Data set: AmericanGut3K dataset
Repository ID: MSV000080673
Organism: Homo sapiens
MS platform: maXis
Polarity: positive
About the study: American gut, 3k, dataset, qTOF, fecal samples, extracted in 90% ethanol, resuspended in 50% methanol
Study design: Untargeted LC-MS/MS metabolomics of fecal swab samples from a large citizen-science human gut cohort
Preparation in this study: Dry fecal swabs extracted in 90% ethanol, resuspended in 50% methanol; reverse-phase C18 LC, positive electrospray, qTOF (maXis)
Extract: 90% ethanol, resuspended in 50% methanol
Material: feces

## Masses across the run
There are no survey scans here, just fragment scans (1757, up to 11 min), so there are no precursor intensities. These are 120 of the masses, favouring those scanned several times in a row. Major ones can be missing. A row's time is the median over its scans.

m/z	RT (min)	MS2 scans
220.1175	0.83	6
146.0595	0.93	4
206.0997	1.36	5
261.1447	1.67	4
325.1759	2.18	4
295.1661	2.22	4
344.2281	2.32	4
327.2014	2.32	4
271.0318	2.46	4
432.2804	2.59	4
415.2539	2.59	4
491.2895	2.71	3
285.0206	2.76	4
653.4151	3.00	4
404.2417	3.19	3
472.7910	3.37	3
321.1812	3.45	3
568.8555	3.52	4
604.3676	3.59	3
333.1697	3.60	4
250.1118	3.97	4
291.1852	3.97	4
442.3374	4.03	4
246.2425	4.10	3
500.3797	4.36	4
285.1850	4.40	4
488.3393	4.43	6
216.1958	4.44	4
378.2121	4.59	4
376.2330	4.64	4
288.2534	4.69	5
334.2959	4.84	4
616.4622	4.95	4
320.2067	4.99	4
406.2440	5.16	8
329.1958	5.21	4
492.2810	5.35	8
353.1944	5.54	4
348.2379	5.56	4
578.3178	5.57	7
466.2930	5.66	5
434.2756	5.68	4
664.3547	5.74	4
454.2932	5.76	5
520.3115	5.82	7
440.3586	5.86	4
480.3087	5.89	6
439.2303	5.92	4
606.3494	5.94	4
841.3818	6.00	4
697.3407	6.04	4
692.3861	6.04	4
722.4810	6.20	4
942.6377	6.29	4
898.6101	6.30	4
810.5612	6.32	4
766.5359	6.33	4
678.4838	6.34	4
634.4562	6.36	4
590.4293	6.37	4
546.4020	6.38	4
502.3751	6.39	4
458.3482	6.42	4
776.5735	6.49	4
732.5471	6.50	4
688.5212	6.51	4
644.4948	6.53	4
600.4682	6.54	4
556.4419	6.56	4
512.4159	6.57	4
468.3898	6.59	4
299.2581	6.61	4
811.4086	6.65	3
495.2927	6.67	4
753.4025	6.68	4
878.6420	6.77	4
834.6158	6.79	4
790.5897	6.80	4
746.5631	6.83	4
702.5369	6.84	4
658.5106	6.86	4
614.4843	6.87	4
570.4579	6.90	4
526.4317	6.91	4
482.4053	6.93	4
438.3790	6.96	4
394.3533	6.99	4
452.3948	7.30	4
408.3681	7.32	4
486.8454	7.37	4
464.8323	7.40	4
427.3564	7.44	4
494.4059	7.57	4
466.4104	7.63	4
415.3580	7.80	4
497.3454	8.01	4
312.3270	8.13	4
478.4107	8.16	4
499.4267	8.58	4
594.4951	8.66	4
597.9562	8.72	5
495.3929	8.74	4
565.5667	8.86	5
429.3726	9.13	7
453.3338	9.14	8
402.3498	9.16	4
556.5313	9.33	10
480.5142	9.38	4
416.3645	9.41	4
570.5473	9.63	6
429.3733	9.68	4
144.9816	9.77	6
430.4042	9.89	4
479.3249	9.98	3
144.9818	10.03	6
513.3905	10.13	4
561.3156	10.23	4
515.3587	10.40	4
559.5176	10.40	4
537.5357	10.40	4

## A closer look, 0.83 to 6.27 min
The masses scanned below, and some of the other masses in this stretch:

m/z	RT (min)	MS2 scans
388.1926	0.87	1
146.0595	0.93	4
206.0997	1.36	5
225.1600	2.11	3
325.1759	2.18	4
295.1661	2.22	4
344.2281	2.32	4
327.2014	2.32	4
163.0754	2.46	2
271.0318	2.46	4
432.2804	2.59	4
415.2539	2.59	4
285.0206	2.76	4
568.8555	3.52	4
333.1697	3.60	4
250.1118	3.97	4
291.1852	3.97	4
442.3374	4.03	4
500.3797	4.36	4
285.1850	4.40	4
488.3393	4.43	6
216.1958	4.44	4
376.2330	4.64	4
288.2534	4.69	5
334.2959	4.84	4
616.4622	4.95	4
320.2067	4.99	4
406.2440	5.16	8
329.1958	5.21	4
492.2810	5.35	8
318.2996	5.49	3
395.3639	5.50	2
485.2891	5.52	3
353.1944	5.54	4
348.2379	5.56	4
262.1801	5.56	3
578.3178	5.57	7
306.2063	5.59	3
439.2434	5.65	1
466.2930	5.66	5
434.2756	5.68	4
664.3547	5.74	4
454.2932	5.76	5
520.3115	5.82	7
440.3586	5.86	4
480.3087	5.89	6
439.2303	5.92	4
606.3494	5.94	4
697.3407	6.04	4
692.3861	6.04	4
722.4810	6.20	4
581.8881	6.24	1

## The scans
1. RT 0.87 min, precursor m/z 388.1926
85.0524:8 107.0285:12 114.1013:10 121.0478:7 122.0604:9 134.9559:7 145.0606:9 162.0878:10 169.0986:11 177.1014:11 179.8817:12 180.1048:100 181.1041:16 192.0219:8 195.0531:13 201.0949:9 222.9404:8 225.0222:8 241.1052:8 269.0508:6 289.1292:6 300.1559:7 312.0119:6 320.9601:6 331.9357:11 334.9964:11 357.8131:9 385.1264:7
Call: Small ions: 122.0604 C7H8NO+, 114.1013 C5H12N3+.

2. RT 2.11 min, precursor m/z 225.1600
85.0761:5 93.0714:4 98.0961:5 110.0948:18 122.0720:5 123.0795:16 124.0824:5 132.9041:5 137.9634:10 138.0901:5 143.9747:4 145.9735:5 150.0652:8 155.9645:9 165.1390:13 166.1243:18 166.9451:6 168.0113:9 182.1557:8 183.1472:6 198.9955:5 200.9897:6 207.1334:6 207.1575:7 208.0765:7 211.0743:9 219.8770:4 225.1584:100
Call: Tentative composition C12H21N2O2+.

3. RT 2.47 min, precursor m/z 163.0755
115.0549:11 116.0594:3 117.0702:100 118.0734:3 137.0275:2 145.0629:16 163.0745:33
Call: Precursor loses CH2O2 to 117.0702. Formula candidates: C10H11O2+ 0.93. The first would be C10H10O2 as [M+H]+. Assuming C10H11O2+: assigned product ions: 117.0702 C9H9+, 115.0549 C9H7+.

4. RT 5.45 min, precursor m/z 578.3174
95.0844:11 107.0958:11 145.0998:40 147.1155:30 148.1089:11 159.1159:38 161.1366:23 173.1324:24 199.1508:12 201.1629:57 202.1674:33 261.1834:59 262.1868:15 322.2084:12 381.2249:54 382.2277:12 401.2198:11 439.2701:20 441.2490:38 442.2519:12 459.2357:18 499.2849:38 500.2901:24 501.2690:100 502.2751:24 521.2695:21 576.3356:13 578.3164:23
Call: Tentative composition C27H48NO12+.
Annotated peaks: 95.0844 = C7H11+; 159.1159 = C12H15+; 173.1324 = C13H17+; 201.1629 = C15H21+; 261.1834 = C17H25O2+; 381.2249 = C21H33O6+; 439.2701 = C24H39O7+; 441.2490 = C23H37O8+; 459.2357 = C26H35O7+; 501.2690 = C25H41O10+ (loss of C2H7NO2); 578.3164 = precursor

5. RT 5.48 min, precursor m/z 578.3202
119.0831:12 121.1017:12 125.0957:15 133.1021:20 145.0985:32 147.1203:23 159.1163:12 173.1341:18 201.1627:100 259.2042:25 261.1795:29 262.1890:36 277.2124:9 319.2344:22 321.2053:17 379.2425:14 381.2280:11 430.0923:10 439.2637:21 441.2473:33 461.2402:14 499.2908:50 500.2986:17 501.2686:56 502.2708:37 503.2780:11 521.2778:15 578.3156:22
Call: Tentative composition C27H48NO12+. This scan alone may not settle the call.
Annotated peaks: 121.1017 = C9H13+; 125.0957 = C8H13O+; 159.1163 = C12H15+; 201.1627 = C15H21+; 259.2042 = C18H27O+; 321.2053 = C19H29O4+; 381.2280 = C21H33O6+; 441.2473 = C23H37O8+; 499.2908 = C26H43O9+ (loss of CH5NO3); 500.2986 = C26H44O9+•; 501.2686 = C25H41O10+ (loss of C2H7NO2); 578.3156 = precursor

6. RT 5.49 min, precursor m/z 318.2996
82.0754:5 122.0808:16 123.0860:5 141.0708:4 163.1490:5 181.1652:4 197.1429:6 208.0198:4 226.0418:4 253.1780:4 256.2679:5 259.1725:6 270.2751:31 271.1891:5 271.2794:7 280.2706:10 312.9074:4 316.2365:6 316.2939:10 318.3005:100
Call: Tentative composition C18H40NO3+.

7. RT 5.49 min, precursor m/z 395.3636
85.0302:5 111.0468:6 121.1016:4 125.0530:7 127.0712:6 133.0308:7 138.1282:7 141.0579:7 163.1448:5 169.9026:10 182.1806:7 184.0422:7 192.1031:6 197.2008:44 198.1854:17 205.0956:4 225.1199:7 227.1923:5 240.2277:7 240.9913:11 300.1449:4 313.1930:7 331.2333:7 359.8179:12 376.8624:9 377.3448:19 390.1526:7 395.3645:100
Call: Tentative composition C24H47N2O2+. This scan alone may not settle the call.

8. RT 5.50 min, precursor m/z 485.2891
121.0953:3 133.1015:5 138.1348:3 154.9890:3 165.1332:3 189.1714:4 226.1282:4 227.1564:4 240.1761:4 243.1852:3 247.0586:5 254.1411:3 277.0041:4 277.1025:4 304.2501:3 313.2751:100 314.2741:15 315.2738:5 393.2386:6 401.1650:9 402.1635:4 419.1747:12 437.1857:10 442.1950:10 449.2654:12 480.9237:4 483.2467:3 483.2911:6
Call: Probably LPG 16:0, C22H45O9P, as [M+H]+.
Annotated peaks: 133.1015 = C10H13+; 313.2751 = C19H37O3+; 393.2386 = C19H38O6P+ (loss of C3H8O3); 449.2654 = C22H42O7P+ (loss of 2 H2O)

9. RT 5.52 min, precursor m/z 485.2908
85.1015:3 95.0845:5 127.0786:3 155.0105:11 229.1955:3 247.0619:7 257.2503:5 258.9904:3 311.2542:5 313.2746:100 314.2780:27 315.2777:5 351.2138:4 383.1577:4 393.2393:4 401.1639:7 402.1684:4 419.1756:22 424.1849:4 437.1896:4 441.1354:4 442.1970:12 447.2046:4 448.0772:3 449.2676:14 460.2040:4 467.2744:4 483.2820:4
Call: Probably LPG 16:0, C22H45O9P, as [M+H]+.
Annotated peaks: 95.0845 = C7H11+; 155.0105 = C3H8O5P+; 313.2746 = C19H37O3+; 449.2676 = C22H42O7P+ (loss of 2 H2O)

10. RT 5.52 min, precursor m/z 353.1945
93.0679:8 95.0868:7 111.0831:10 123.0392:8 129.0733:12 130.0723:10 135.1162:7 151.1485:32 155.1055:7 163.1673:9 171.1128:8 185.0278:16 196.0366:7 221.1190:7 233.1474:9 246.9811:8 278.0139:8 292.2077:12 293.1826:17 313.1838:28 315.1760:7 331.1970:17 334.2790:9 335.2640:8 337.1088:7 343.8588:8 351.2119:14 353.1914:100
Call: Tentative composition C17H30NaO6+. This scan alone may not settle the call.

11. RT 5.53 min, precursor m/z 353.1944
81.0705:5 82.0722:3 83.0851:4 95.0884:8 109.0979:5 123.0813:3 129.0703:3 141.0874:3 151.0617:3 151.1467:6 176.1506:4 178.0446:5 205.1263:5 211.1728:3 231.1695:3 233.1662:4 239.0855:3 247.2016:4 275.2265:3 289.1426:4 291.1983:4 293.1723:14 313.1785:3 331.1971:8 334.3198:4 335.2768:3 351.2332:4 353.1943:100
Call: Tentative composition C17H30NaO6+. This scan alone may not settle the call.

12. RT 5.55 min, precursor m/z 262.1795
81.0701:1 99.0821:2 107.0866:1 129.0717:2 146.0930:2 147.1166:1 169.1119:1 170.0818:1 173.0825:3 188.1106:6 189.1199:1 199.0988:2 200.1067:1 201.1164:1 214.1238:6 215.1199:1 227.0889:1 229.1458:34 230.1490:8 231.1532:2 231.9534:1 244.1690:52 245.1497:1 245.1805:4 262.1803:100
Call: Ion C16H24NO2+, likely [M+H]+ of C16H23NO2; structure open. This scan alone may not settle the call.
Annotated peaks: 229.1458 = C15H19NO+•; 244.1690 = C16H22NO+ (loss of H2O); 262.1803 = precursor

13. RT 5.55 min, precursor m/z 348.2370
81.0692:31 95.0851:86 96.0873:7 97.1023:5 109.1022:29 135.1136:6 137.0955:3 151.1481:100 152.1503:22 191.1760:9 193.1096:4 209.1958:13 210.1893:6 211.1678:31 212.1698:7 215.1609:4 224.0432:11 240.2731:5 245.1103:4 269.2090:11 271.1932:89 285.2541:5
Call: Ion C17H34NO6+, likely [M+NH4]+ of C17H30O6; structure open. This scan alone may not settle the call.
Annotated peaks: 81.0692 = C6H9+; 95.0851 = C7H11+; 151.1481 = C11H19+; 211.1678 = C13H23O2+; 269.2090 = C16H29O3+ (loss of CH5NO3)

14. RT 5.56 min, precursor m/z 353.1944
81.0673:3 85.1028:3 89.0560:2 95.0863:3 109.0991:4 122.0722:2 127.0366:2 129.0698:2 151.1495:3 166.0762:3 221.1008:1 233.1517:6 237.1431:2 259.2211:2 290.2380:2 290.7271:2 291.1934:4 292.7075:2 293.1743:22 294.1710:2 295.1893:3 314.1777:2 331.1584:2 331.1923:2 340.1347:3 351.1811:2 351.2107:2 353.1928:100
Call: Comes out with scan 13, and the two masses fit one molecule, C17H30O6, as [M+NH4]+ there and [M+Na]+ here. So this ion is probably C17H30NaO6+.
Annotated peaks: 95.0863 = C7H11+; 127.0366 = C4H8NaO3+; 129.0698 = C10H9+; 221.1008 = C9H17O6+; 291.1934 = C16H28NaO3+ (loss of CH2O3); 293.1743 = C17H25O4+; 353.1928 = precursor

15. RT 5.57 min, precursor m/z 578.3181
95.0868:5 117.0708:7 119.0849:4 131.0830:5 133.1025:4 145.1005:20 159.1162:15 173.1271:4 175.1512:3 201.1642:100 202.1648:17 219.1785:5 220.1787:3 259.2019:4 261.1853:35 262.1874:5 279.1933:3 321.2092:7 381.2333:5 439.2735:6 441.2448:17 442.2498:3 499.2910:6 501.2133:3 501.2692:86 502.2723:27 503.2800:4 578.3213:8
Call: Tentative composition C27H48NO12+.
Annotated peaks: 119.0849 = C9H11+; 145.1005 = C11H13+; 159.1162 = C12H15+; 201.1642 = C15H21+; 261.1853 = C17H25O2+; 441.2448 = C23H37O8+; 499.2910 = C26H43O9+ (loss of CH5NO3); 501.2692 = C25H41O10+ (loss of C2H7NO2); 578.3213 = precursor

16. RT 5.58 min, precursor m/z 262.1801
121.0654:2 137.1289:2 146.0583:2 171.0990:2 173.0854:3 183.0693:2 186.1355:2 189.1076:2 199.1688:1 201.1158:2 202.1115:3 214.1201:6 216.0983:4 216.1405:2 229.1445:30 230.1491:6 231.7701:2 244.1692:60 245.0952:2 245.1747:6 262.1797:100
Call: Tentative composition C16H24NO2+. This scan alone may not settle the call.
Annotated peaks: 121.0654 = C8H9O+; 229.1445 = C15H19NO+•; 244.1692 = C16H22NO+ (loss of H2O); 262.1797 = precursor

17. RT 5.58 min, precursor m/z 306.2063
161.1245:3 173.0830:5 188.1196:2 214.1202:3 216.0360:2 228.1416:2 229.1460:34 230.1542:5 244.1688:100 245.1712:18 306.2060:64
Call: Ion C18H28NO3+, likely [M+H]+ of C18H27NO3; structure open.
Annotated peaks: 229.1460 = C15H19NO+•; 230.1542 = C15H20NO+ (loss of C3H8O2); 244.1688 = C16H22NO+ (loss of C2H6O2); 306.2060 = precursor

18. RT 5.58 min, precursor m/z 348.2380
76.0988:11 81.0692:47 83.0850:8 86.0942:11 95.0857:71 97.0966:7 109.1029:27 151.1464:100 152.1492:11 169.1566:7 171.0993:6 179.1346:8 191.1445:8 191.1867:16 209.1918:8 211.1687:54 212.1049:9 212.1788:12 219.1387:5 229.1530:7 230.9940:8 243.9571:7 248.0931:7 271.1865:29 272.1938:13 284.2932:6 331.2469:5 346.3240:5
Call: Composition C17H34NO6+; not identified further. This scan alone may not settle the call. Some main peaks are unassigned, so the spectrum may be mixed.

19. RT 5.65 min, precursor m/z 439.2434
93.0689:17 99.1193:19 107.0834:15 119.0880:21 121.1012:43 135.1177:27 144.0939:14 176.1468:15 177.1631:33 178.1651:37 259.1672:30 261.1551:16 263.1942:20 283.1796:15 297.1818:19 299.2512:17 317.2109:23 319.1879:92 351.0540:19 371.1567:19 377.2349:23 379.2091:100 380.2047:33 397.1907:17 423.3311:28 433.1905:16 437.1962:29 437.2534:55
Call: Small ions: 121.1012 C9H13+.

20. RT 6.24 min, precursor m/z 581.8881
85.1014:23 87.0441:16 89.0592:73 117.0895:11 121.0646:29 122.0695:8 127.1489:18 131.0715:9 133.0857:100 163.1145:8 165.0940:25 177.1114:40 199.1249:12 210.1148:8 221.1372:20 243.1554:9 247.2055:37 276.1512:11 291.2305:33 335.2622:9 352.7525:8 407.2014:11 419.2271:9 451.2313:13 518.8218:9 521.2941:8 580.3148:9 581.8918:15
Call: Small ions: 127.1489 C9H19+, 89.0592 C4H9O2+, 87.0441 C4H7O2+, 85.1014 C6H13+. Commonly read as 89.0592 (polyethylene glycol unit), though other structures fit.

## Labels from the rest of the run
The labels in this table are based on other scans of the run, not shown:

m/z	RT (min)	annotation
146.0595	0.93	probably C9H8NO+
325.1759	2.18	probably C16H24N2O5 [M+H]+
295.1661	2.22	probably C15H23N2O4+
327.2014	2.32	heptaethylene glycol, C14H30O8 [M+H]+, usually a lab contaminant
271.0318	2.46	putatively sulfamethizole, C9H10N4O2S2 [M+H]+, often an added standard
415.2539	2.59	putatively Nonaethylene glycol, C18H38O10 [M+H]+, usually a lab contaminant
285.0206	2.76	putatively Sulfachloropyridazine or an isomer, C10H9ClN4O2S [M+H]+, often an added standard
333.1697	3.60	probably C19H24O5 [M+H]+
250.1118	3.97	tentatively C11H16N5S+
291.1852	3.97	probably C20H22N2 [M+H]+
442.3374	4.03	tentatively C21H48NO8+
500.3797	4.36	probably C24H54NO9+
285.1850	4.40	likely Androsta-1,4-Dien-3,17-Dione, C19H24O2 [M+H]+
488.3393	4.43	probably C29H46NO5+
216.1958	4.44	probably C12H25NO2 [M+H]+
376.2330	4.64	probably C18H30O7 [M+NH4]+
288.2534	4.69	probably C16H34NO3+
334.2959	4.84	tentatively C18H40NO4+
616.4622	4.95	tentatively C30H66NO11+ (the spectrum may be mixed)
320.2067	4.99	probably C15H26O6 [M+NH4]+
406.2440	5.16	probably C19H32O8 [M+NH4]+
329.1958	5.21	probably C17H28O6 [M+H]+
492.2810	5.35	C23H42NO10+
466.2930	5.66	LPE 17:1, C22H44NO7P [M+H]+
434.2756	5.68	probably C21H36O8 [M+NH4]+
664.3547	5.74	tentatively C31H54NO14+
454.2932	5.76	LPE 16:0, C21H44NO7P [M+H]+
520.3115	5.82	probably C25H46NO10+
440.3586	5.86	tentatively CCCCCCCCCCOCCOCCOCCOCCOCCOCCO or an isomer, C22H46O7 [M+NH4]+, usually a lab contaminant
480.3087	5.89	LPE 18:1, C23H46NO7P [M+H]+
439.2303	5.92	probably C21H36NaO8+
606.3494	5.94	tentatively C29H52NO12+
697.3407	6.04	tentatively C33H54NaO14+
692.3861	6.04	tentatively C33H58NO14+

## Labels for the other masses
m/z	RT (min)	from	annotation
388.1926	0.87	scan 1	unknown
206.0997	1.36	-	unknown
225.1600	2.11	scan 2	tentatively C12H21N2O2+
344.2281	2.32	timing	probably [M+NH4]+ of the molecule that gives 327.2014 (heptaethylene glycol), usually a lab contaminant
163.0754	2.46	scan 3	unknown
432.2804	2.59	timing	probably [M+NH4]+ of the molecule that gives 415.2539 (putatively Nonaethylene glycol), usually a lab contaminant
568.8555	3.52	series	probably a PEG-type polymer or detergent, in a series 44.026 Da apart in neutral mass
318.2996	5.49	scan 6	tentatively C18H40NO3+
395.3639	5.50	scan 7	tentatively C24H47N2O2+
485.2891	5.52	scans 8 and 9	likely LPG 16:0, C22H45O9P [M+H]+
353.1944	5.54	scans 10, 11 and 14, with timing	probably [M+Na]+ of the molecule that gives 348.2379 (C17H30O6)
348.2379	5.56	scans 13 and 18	probably C17H30O6 [M+NH4]+
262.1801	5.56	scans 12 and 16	probably C16H23NO2 [M+H]+
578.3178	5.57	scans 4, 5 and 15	tentatively C27H48NO12+
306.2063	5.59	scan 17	probably C18H27NO3 [M+H]+
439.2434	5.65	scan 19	unknown
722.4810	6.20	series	probably a PEG-type polymer or detergent, in a series 44.026 Da apart in neutral mass
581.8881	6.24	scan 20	unknown

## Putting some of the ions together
- At 2.32 min, 2 masses probably come from one molecule, heptaethylene glycol (C14H30O8), usually a lab contaminant: 327.2014 [M+H]+ and 344.2281 [M+NH4]+.
- At 2.59 min, 2 masses probably come from one molecule, putatively Nonaethylene glycol (C18H38O10), usually a lab contaminant: 415.2539 [M+H]+ and 432.2804 [M+NH4]+.
- At 5.56 min, 2 masses probably come from one molecule, C17H30O6: 348.2379 [M+NH4]+ and 353.1944 [M+Na]+.